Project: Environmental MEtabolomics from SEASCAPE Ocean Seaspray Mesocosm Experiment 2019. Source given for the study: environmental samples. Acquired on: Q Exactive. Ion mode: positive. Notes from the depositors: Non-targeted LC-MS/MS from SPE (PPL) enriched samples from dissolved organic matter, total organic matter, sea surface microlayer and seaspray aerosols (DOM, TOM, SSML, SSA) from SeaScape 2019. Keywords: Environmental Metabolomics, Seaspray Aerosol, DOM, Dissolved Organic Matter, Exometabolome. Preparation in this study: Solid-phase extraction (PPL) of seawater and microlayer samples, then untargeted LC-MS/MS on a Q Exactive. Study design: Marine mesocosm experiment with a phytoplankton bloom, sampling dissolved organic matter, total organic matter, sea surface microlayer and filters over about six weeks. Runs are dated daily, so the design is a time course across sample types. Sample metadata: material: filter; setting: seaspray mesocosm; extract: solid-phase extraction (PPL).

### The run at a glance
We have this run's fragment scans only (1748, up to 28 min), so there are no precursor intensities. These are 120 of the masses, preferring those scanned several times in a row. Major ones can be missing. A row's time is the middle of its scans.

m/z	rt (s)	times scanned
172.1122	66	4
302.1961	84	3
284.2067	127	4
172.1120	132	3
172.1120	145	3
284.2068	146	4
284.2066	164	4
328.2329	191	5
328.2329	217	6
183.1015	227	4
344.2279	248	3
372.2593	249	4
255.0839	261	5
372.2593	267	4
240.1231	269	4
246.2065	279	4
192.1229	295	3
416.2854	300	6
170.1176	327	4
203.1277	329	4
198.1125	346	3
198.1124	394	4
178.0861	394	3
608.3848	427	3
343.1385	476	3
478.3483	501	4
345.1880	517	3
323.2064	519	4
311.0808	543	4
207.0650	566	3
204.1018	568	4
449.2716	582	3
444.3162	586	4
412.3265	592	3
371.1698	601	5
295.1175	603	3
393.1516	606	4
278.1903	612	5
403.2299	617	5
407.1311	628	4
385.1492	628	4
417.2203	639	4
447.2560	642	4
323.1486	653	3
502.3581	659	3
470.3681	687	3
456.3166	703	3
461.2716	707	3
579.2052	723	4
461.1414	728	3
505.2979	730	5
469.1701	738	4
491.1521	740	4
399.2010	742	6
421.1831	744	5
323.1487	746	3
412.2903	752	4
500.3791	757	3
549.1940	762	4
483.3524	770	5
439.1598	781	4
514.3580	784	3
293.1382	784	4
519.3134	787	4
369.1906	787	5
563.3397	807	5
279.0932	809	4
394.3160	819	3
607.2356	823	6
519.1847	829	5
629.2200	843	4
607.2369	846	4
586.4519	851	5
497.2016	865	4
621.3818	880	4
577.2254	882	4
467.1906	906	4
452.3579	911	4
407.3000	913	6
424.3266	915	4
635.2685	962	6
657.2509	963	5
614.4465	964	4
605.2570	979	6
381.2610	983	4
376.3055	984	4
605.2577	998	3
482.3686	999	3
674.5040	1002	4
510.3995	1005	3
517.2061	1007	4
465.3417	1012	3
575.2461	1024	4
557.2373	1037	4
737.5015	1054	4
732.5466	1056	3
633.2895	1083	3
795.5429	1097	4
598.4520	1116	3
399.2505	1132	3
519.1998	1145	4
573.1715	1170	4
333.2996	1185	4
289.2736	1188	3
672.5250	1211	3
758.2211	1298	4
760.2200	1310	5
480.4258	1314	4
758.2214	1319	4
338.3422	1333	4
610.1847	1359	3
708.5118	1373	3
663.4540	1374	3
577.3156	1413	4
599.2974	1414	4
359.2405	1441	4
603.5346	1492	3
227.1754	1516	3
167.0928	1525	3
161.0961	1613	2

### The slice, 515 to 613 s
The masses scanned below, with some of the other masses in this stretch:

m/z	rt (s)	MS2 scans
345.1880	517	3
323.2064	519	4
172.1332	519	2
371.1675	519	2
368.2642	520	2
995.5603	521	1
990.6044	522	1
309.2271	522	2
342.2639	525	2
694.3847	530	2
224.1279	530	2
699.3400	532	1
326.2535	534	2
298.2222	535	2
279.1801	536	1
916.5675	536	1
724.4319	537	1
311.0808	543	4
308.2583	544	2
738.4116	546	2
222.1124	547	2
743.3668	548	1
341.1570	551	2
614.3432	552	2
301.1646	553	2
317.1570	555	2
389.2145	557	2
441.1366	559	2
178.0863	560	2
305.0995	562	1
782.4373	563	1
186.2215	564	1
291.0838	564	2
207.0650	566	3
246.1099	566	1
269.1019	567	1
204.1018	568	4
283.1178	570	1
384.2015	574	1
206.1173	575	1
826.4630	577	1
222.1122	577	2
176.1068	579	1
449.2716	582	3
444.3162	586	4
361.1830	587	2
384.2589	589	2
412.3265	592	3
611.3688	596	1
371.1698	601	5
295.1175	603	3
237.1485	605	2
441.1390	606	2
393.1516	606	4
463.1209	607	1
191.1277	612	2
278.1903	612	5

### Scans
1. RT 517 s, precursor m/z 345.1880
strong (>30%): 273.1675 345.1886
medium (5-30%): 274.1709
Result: Ion C15H30NaO7+, likely [M+Na]+ of C15H30O7; structure open. Estimated probability 0.98.
Fragment ions: 273.1675 C12H26NaO5+ (loss of C3H4O2); 345.1886 C15H30NaO7+ precursor
Candidates for C15H30O7 [M+Na]+, with the chance of each: CC(O)COC(C)COC(C)COC(C)COCCC(=O)O 22%; CC(O)COC(C)COC(C)COC(C)COC(C)C(=O)O (in silico) 12%; CCCCOCCOCCOCCOCCOCCC(=O)O 7%; not listed 59%

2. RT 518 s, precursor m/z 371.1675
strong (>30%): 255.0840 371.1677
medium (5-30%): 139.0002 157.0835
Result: Ion C16H28NaO8+, likely [M+Na]+ of C16H28O8; structure open. Estimated probability 0.98.
Fragment ions: 139.0002 C4H4NaO4+; 157.0835 C6H14NaO3+; 255.0840 C10H16NaO6+ (loss of C6H12O2); 371.1677 C16H28NaO8+ precursor
Candidates for C16H28O8 [M+Na]+, with the chance of each: CCC(CO)(CO)COC(=O)C=CC(=O)OCC(CC)(CO)CO (in silico) 9%; bis(2,6-dihydroxyhexyl) but-2-enedioate, O=C(C=CC(=O)OCC(O)CCCCO)OCC(O)CCCCO 8%; bis(1,3-dimethoxy-2-methylpropan-2-yl) (Z)-but-2-enedioate, COCC(C)(COC)OC(=O)C=CC(=O)OC(C)(COC)COC 3%; not listed 80%

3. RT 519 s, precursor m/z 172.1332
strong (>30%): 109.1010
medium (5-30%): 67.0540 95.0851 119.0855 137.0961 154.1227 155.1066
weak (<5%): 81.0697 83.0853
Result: The ion is C9H18NO2+. Estimated probability 1.00.
Fragment ions: 67.0540 C5H7+ (loss of C4H11NO2); 81.0697 C6H9+ (loss of C3H9NO2); 83.0853 C6H11+ (loss of C3H7NO2); 95.0851 C7H11+ (loss of C2H7NO2); 109.1010 C8H13+ (loss of CH5NO2); 119.0855 C9H11+ (loss of 2 H2O + NH3); 137.0961 C9H13O+ (loss of H2O + NH3); 154.1227 C9H16NO+ (loss of H2O); 155.1066 C9H15O2+ (loss of NH3)

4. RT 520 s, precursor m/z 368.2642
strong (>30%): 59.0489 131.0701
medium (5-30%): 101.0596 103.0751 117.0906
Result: Ion C17H38NO7+, likely [M+NH4]+ of C17H34O7; structure open. Estimated probability 0.92.
Fragment ions: 59.0489 C3H7O+; 101.0596 C5H9O2+; 103.0751 C5H11O2+; 117.0906 C6H13O2+; 131.0701 C6H11O3+

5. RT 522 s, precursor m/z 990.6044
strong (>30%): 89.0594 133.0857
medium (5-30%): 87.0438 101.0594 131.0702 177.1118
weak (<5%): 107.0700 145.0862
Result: Low-mass fragments fit 133.0857 C6H13O3+, 131.0702 C6H11O3+, 101.0594 C5H9O2+, 89.0594 C4H9O2+, 87.0438 C4H7O2+.

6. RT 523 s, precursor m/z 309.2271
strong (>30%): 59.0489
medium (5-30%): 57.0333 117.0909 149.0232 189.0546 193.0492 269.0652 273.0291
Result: Ion C15H33O6+, likely [M+H]+ of C15H32O6; structure open. Estimated probability 0.96. Likely class: Organooxygen compounds.
Fragment ions: 57.0333 C3H5O+; 59.0489 C3H7O+; 117.0909 C6H13O2+ (loss of C9H20O4)
Candidates for C15H32O6 [M+H]+, with the chance of each: PPG (5), CC(O)COC(C)COC(C)COC(C)COC(C)CO 16%; CC(O)COC(C)COCC(C)OCC(C)OCC(C)O 5%; CC(O)COCC(C)OC(C)COCC(C)OC(C)CO 4%; OCCCOCCCOCCCOCCCOCCCO 3%; not listed 72%

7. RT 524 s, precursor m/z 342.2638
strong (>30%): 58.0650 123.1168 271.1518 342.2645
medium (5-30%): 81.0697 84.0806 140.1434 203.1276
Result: Best ion formula, uncertain: C19H36NO4+. Estimated probability 0.82. Likely class: Fatty Acyls.
Fragment ions: 58.0650 C3H8N+; 81.0697 C6H9+; 84.0806 C5H10N+; 123.1168 C9H15+; 140.1434 C9H18N+; 203.1276 C10H19O4+ (loss of C9H17N); 342.2645 C19H36NO4+ precursor

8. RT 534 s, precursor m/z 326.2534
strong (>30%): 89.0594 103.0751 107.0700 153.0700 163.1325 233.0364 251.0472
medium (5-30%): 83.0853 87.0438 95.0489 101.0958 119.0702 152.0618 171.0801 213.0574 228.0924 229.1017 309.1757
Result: Ion C15H36NO6+, likely [M+NH4]+ of C15H32O6; structure open. Estimated probability 0.77. Likely class: Organooxygen compounds.
Fragment ions: 83.0853 C6H11+; 87.0438 C4H7O2+; 89.0594 C4H9O2+; 95.0489 C6H7O+; 101.0958 C6H13O+; 103.0751 C5H11O2+; 107.0700 C4H11O3+; 119.0702 C5H11O3+; 163.1325 C8H19O3+ (loss of C7H17NO3)

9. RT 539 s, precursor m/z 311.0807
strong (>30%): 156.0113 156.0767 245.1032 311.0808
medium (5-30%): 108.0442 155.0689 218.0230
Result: Putatively Sulfadimethoxine (C12H14N4O4S, [M+H]+): COc1cc(NS(=O)(=O)c2ccc(N)cc2)nc(OC)n1. Class: Benzene and substituted derivatives.
Fragment ions: 108.0442 C6H6NO+; 156.0113 C6H6NO2S+ (*S(=O)(=O)c1ccc(N)cc1); 156.0767 C6H10N3O2+ (*Nc1cc(OC)nc(OC)n1); 218.0230 C6H8N3O4S+ (*S(=O)(=O)Nc1cc(OC)nc(OC)n1); 245.1032 C12H13N4O2+ (loss of H2O2S); 311.0808 C12H15N4O4S+ precursor

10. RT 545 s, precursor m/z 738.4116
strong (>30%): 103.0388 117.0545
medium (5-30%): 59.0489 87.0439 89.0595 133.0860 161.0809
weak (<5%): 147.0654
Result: [M+NH4]+ of C31H60O18; best candidate, uncertain: COC(=O)COCCOCCOCCOCCOCCOCCOCCOCCOCCOCCOCCOCCOCCOCC(=O)O. Estimated probability 0.54. Likely class: Carboxylic acids and derivatives.
Fragment ions: 59.0489 C3H7O+; 87.0439 C4H7O2+; 89.0595 C4H9O2+; 103.0388 C4H7O3+; 117.0545 C5H9O3+; 133.0860 C6H13O3+; 147.0654 C6H11O4+; 161.0809 C7H13O4+
Candidates for C31H60O18 [M+NH4]+, with the chance of each: COC(=O)COCCOCCOCCOCCOCCOCCOCCOCCOCCOCCOCCOCCOCCOCC(=O)O 54%; not listed 46%

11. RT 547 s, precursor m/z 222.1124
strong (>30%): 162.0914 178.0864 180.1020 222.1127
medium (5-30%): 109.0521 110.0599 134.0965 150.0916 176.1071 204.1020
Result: Ion C12H16NO3+, likely [M+H]+ of C12H15NO3; structure open. A better scan would help confirm this. Estimated probability 0.81.
Fragment ions: 110.0599 C6H8NO+ (loss of C6H8O2); 134.0965 C9H12N+ (loss of C3H4O3); 150.0916 C9H12NO+ (loss of C3H4O2); 162.0914 C10H12NO+ (loss of C2H4O2); 176.1071 C11H14NO+ (loss of CH2O2); 178.0864 C10H12NO2+ (loss of C2H4O); 180.1020 C10H14NO2+ (loss of C2H2O); 204.1020 C12H14NO2+ (loss of H2O); 222.1127 C12H16NO3+ precursor

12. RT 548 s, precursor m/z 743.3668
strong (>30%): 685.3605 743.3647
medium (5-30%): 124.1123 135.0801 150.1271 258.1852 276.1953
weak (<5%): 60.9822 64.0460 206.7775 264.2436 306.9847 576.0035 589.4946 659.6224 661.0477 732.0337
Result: Appears at about the same time as scan 10, and together they fit one molecule, C31H60O18, as [M+NH4]+ there and [M+Na]+ here. So this ion is probably C31H60NaO18+.

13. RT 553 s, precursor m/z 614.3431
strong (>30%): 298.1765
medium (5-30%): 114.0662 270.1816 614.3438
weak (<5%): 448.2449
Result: Ranked ion formulas (unconfirmed): C33H48N3O8+ 0.68. If right, neutral C33H47N3O8, [M+H]+. Under C33H48N3O8+: assigned product ions: 298.1765 C14H24N3O4+, 270.1816 C13H24N3O3+, 114.0662 C4H8N3O+.

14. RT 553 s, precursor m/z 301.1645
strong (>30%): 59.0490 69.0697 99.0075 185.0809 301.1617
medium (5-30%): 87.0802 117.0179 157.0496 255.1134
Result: Ranked ion formulas (unconfirmed): C15H25O6+ 0.80. If right, neutral C15H24O6, [M+H]+. Under C15H25O6+: assigned product ions: 185.0809 C9H13O4+, 157.0496 C7H9O4+, 117.0179 C4H5O4+, 99.0075 C4H3O3+, 87.0802 C5H11O+, 69.0697 C5H9+, 59.0490 C3H7O+.

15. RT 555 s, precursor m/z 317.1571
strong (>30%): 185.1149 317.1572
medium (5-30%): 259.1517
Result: Ion C13H26NaO7+, likely [M+Na]+ of C13H26O7; structure open. Estimated probability 0.79.
Fragment ions: 185.1149 C8H18NaO3+ (loss of C5H8O4); 259.1517 C11H24NaO5+ (loss of C2H2O2); 317.1572 C13H26NaO7+ precursor

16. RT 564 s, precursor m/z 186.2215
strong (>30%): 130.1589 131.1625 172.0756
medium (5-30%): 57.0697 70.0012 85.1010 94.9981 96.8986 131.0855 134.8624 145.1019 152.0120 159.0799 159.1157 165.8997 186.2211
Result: The ion is C12H28N+.

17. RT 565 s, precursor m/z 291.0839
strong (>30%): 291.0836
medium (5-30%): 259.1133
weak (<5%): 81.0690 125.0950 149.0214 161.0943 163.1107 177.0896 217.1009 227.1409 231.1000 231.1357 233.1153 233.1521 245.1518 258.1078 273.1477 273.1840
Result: The ion is C13H16NaO6+. This ion alone may not settle the call.

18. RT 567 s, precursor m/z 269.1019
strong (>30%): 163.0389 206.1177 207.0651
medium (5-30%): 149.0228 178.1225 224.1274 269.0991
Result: Best ion formula, uncertain: C13H17O6+. This spectrum alone may not be enough to confirm it. Estimated probability 0.54.
Fragment ions: 149.0228 C8H5O3+ (loss of C5H12O3); 163.0389 C9H7O3+ (loss of C4H10O3); 207.0651 C11H11O4+ (loss of C2H6O2); 269.0991 C13H17O6+ precursor

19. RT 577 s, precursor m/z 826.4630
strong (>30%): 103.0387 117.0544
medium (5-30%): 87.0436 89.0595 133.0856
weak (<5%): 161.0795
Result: [M+NH4]+ of C35H68O20; best candidate, uncertain: COC(=O)COCCOCCOCCOCCOCCOCCOCCOCCOCCOCCOCCOCCOCCOCCOCCOCC(=O)O. Estimated probability 0.51. Likely class: Carboxylic acids and derivatives.
Fragment ions: 87.0436 C4H7O2+; 89.0595 C4H9O2+; 103.0387 C4H7O3+; 117.0544 C5H9O3+; 133.0856 C6H13O3+
Candidates for C35H68O20 [M+NH4]+, with the chance of each: COC(=O)COCCOCCOCCOCCOCCOCCOCCOCCOCCOCCOCCOCCOCCOCCOCCOCC(=O)O 51%; not listed 49%

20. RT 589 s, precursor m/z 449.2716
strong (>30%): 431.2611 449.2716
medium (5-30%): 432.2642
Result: Ion C20H42NaO9+, likely [M+Na]+ of C20H42O9; structure open. Estimated probability 0.79. Likely class: Organooxygen compounds. This ion alone may not settle the call.
Fragment ions: 431.2611 C20H40NaO8+ (loss of H2O); 449.2716 C20H42NaO9+ precursor

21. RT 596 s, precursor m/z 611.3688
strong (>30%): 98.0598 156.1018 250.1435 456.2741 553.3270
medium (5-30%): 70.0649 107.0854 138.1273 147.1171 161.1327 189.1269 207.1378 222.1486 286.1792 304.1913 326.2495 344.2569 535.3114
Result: Best ion formula, uncertain: C35H51N2O7+. Estimated probability 0.62.
Fragment ions: 70.0649 C4H8N+; 98.0598 C5H8NO+; 107.0854 C8H11+; 138.1273 C9H16N+; 147.1171 C11H15+; 156.1018 C8H14NO2+; 161.1327 C12H17+; 189.1269 C13H17O+; 207.1378 C13H19O2+; 222.1486 C13H20NO2+; 250.1435 C14H20NO3+; 286.1792 C18H24NO2+; 344.2569 C22H34NO2+; 456.2741 C27H38NO5+ (loss of C8H13NO2); 553.3270 C32H45N2O6+ (loss of C3H6O)

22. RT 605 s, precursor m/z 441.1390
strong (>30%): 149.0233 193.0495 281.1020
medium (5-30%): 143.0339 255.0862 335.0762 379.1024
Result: The ion is C20H25O11+. Estimated probability 0.97.
Fragment ions: 143.0339 C6H7O4+; 149.0233 C8H5O3+; 193.0495 C10H9O4+; 255.0862 C12H15O6+ (loss of C8H10O5); 281.1020 C14H17O6+ (loss of C6H8O5); 335.0762 C16H15O8+ (loss of C4H10O3); 379.1024 C18H19O9+ (loss of C2H6O2)

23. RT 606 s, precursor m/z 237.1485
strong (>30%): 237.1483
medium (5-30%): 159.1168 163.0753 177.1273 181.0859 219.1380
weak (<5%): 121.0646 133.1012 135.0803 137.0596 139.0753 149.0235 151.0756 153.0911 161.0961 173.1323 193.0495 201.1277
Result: The ion is C14H21O3+. Estimated probability 1.00.
Fragment ions: 121.0646 C8H9O+ (loss of C6H12O2); 133.1012 C10H13+ (loss of C4H8O3); 135.0803 C9H11O+ (loss of C5H10O2); 137.0596 C8H9O2+ (loss of C6H12O); 139.0753 C8H11O2+ (loss of C6H10O); 151.0756 C9H11O2+ (loss of C5H10O); 153.0911 C9H13O2+ (loss of C5H8O); 159.1168 C12H15+ (loss of C2H6O3); 161.0961 C11H13O+ (loss of C3H8O2); 163.0753 C10H11O2+ (loss of C4H10O); 173.1323 C13H17+ (loss of CH2O2 + H2O); 177.1273 C12H17O+ (loss of C2H4O2); 181.0859 C10H13O3+ (loss of C4H8); 201.1277 C14H17O+ (loss of 2 H2O); 219.1380 C14H19O2+ (loss of H2O); 237.1483 C14H21O3+ precursor

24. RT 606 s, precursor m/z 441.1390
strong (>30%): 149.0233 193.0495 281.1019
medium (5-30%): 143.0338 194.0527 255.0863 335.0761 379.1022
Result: Ion C20H25O11+, likely [M+H]+ of C20H24O11; structure open. Estimated probability 0.89.
Fragment ions: 143.0338 C6H7O4+; 149.0233 C8H5O3+; 193.0495 C10H9O4+; 255.0863 C12H15O6+ (loss of C8H10O5); 281.1019 C14H17O6+ (loss of C6H8O5); 335.0761 C16H15O8+ (loss of C4H10O3); 379.1022 C18H19O9+ (loss of C2H6O2)

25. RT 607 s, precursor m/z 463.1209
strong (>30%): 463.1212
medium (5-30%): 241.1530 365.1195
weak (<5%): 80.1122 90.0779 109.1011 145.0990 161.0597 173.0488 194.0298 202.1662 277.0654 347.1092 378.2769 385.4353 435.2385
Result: Comes out with scan 24, and together they fit one molecule, C20H24O11, as [M+H]+ there and [M+Na]+ here. That would make the ion C20H24NaO11+.
Fragment ions: 109.1011 C8H13+; 161.0597 C10H9O2+; 347.1092 C16H20NaO7+ (loss of C4H4O4); 365.1195 C16H22NaO8+ (loss of C4H2O3); 463.1212 C20H24NaO11+ precursor

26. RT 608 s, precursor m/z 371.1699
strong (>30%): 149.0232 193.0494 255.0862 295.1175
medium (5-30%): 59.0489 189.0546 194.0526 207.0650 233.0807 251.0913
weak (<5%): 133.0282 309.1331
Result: Ion C18H27O8+, likely [M+H]+ of C18H26O8; structure open. Estimated probability 0.97. Likely class: Benzene and substituted derivatives.
Fragment ions: 59.0489 C3H7O+; 133.0282 C8H5O2+; 149.0232 C8H5O3+; 189.0546 C11H9O3+; 193.0494 C10H9O4+ (loss of C8H18O4); 207.0650 C11H11O4+ (loss of C7H16O4); 251.0913 C13H15O5+ (loss of C5H12O3); 255.0862 C12H15O6+ (loss of C6H12O2); 295.1175 C15H19O6+ (loss of C3H8O2); 309.1331 C16H21O6+ (loss of C2H6O2)

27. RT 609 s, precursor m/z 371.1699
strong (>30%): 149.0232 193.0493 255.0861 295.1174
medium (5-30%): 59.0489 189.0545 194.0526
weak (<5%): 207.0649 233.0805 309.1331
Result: Ion C18H27O8+, likely [M+H]+ of C18H26O8; structure open. Estimated probability 0.97. Likely class: Benzene and substituted derivatives.
Fragment ions: 59.0489 C3H7O+; 149.0232 C8H5O3+; 189.0545 C11H9O3+; 193.0493 C10H9O4+ (loss of C8H18O4); 207.0649 C11H11O4+ (loss of C7H16O4); 255.0861 C12H15O6+ (loss of C6H12O2); 295.1174 C15H19O6+ (loss of C3H8O2); 309.1331 C16H21O6+ (loss of C2H6O2)

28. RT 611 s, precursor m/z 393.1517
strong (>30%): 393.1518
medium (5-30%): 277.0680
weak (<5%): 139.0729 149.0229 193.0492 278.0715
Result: Ion C18H26NaO8+, likely [M+Na]+ of C18H26O8; structure open. Estimated probability 0.98. Likely class: Benzene and substituted derivatives.
Fragment ions: 139.0729 C6H12NaO2+; 149.0229 C8H5O3+; 193.0492 C10H9O4+; 277.0680 C12H14NaO6+ (loss of C6H12O2); 393.1518 C18H26NaO8+ precursor

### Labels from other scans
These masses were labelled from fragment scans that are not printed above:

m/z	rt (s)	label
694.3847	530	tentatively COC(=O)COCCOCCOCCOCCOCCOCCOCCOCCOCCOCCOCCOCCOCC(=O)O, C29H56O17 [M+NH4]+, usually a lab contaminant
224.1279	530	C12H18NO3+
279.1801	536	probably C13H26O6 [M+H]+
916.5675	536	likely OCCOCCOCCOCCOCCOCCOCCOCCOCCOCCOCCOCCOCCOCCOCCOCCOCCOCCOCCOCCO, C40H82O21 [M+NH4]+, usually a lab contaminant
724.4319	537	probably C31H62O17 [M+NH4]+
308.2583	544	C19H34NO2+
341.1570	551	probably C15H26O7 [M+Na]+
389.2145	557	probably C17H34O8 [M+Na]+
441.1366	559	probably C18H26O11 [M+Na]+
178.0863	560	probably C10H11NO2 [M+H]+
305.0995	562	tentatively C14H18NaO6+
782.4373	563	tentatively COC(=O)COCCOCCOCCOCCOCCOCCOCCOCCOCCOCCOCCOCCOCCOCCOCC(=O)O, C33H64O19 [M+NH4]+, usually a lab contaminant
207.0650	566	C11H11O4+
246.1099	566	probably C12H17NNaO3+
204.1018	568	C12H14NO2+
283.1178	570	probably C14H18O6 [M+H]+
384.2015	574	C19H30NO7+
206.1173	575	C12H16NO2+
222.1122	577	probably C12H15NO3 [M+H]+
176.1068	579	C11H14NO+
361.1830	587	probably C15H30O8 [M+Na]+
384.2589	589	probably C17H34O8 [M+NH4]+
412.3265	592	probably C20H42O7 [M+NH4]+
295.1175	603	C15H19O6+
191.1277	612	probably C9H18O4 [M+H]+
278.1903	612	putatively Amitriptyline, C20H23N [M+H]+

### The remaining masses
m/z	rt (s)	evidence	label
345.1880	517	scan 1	probably C15H30O7 [M+Na]+
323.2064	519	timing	probably [M+H]+ of the molecule that gives 345.1880 (C15H30O7)
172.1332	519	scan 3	C9H18NO2+
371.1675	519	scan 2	probably C16H28O8 [M+Na]+
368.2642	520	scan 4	probably C17H34O7 [M+NH4]+
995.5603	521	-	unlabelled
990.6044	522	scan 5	unlabelled
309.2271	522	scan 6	probably C15H32O6 [M+H]+
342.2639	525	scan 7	tentatively C19H36NO4+
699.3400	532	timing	probably [M+Na]+ of the molecule that gives 694.3847 (C29H56O17), usually a lab contaminant
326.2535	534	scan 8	probably C15H32O6 [M+NH4]+
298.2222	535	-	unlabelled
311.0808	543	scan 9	putatively Sulfadimethoxine, C12H14N4O4S [M+H]+, often an added standard
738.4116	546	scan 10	tentatively COC(=O)COCCOCCOCCOCCOCCOCCOCCOCCOCCOCCOCCOCCOCCOCC(=O)O, C31H60O18 [M+NH4]+, usually a lab contaminant
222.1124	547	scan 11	probably C12H15NO3 [M+H]+
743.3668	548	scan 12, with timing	probably [M+Na]+ of the molecule that gives 738.4116 (C31H60O18), usually a lab contaminant
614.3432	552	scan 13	unlabelled
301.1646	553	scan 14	unlabelled
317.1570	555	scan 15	probably C13H26O7 [M+Na]+
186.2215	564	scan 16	probably C12H28N+
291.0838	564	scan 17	probably C13H16NaO6+
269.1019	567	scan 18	tentatively C13H17O6+
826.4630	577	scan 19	tentatively COC(=O)COCCOCCOCCOCCOCCOCCOCCOCCOCCOCCOCCOCCOCCOCCOCCOCC(=O)O, C35H68O20 [M+NH4]+, usually a lab contaminant
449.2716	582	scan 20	probably C20H42O9 [M+Na]+
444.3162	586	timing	probably [M+NH4]+ of the molecule that gives 449.2716 (C20H42O9)
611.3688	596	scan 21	tentatively C35H51N2O7+
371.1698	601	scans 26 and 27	probably C18H26O8 [M+H]+
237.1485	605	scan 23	C14H21O3+
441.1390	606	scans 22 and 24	probably C20H24O11 [M+H]+
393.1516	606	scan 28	probably C18H26O8 [M+Na]+
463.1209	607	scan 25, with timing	probably [M+Na]+ of the molecule that gives 441.1390 (C20H24O11)

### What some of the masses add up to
- At 517 s, 2 masses probably come from one molecule, C15H30O7: 345.1880 [M+Na]+ and 323.2064 [M+H]+.
- At 530 s, 2 masses probably come from one molecule, tentatively COC(=O)COCCOCCOCCOCCOCCOCCOCCOCCOCCOCCOCCOCCOCC(=O)O (C29H56O17), usually a lab contaminant: 694.3847 [M+NH4]+ and 699.3400 [M+Na]+.
- At 546 s, 2 masses probably come from one molecule, tentatively COC(=O)COCCOCCOCCOCCOCCOCCOCCOCCOCCOCCOCCOCCOCCOCC(=O)O (C31H60O18), usually a lab contaminant: 738.4116 [M+NH4]+ and 743.3668 [M+Na]+.
- At 582 s, 2 masses probably come from one molecule, C20H42O9: 449.2716 [M+Na]+ and 444.3162 [M+NH4]+.
- At 606 s, 2 masses probably come from one molecule, C20H24O11: 441.1390 [M+H]+ and 463.1209 [M+Na]+.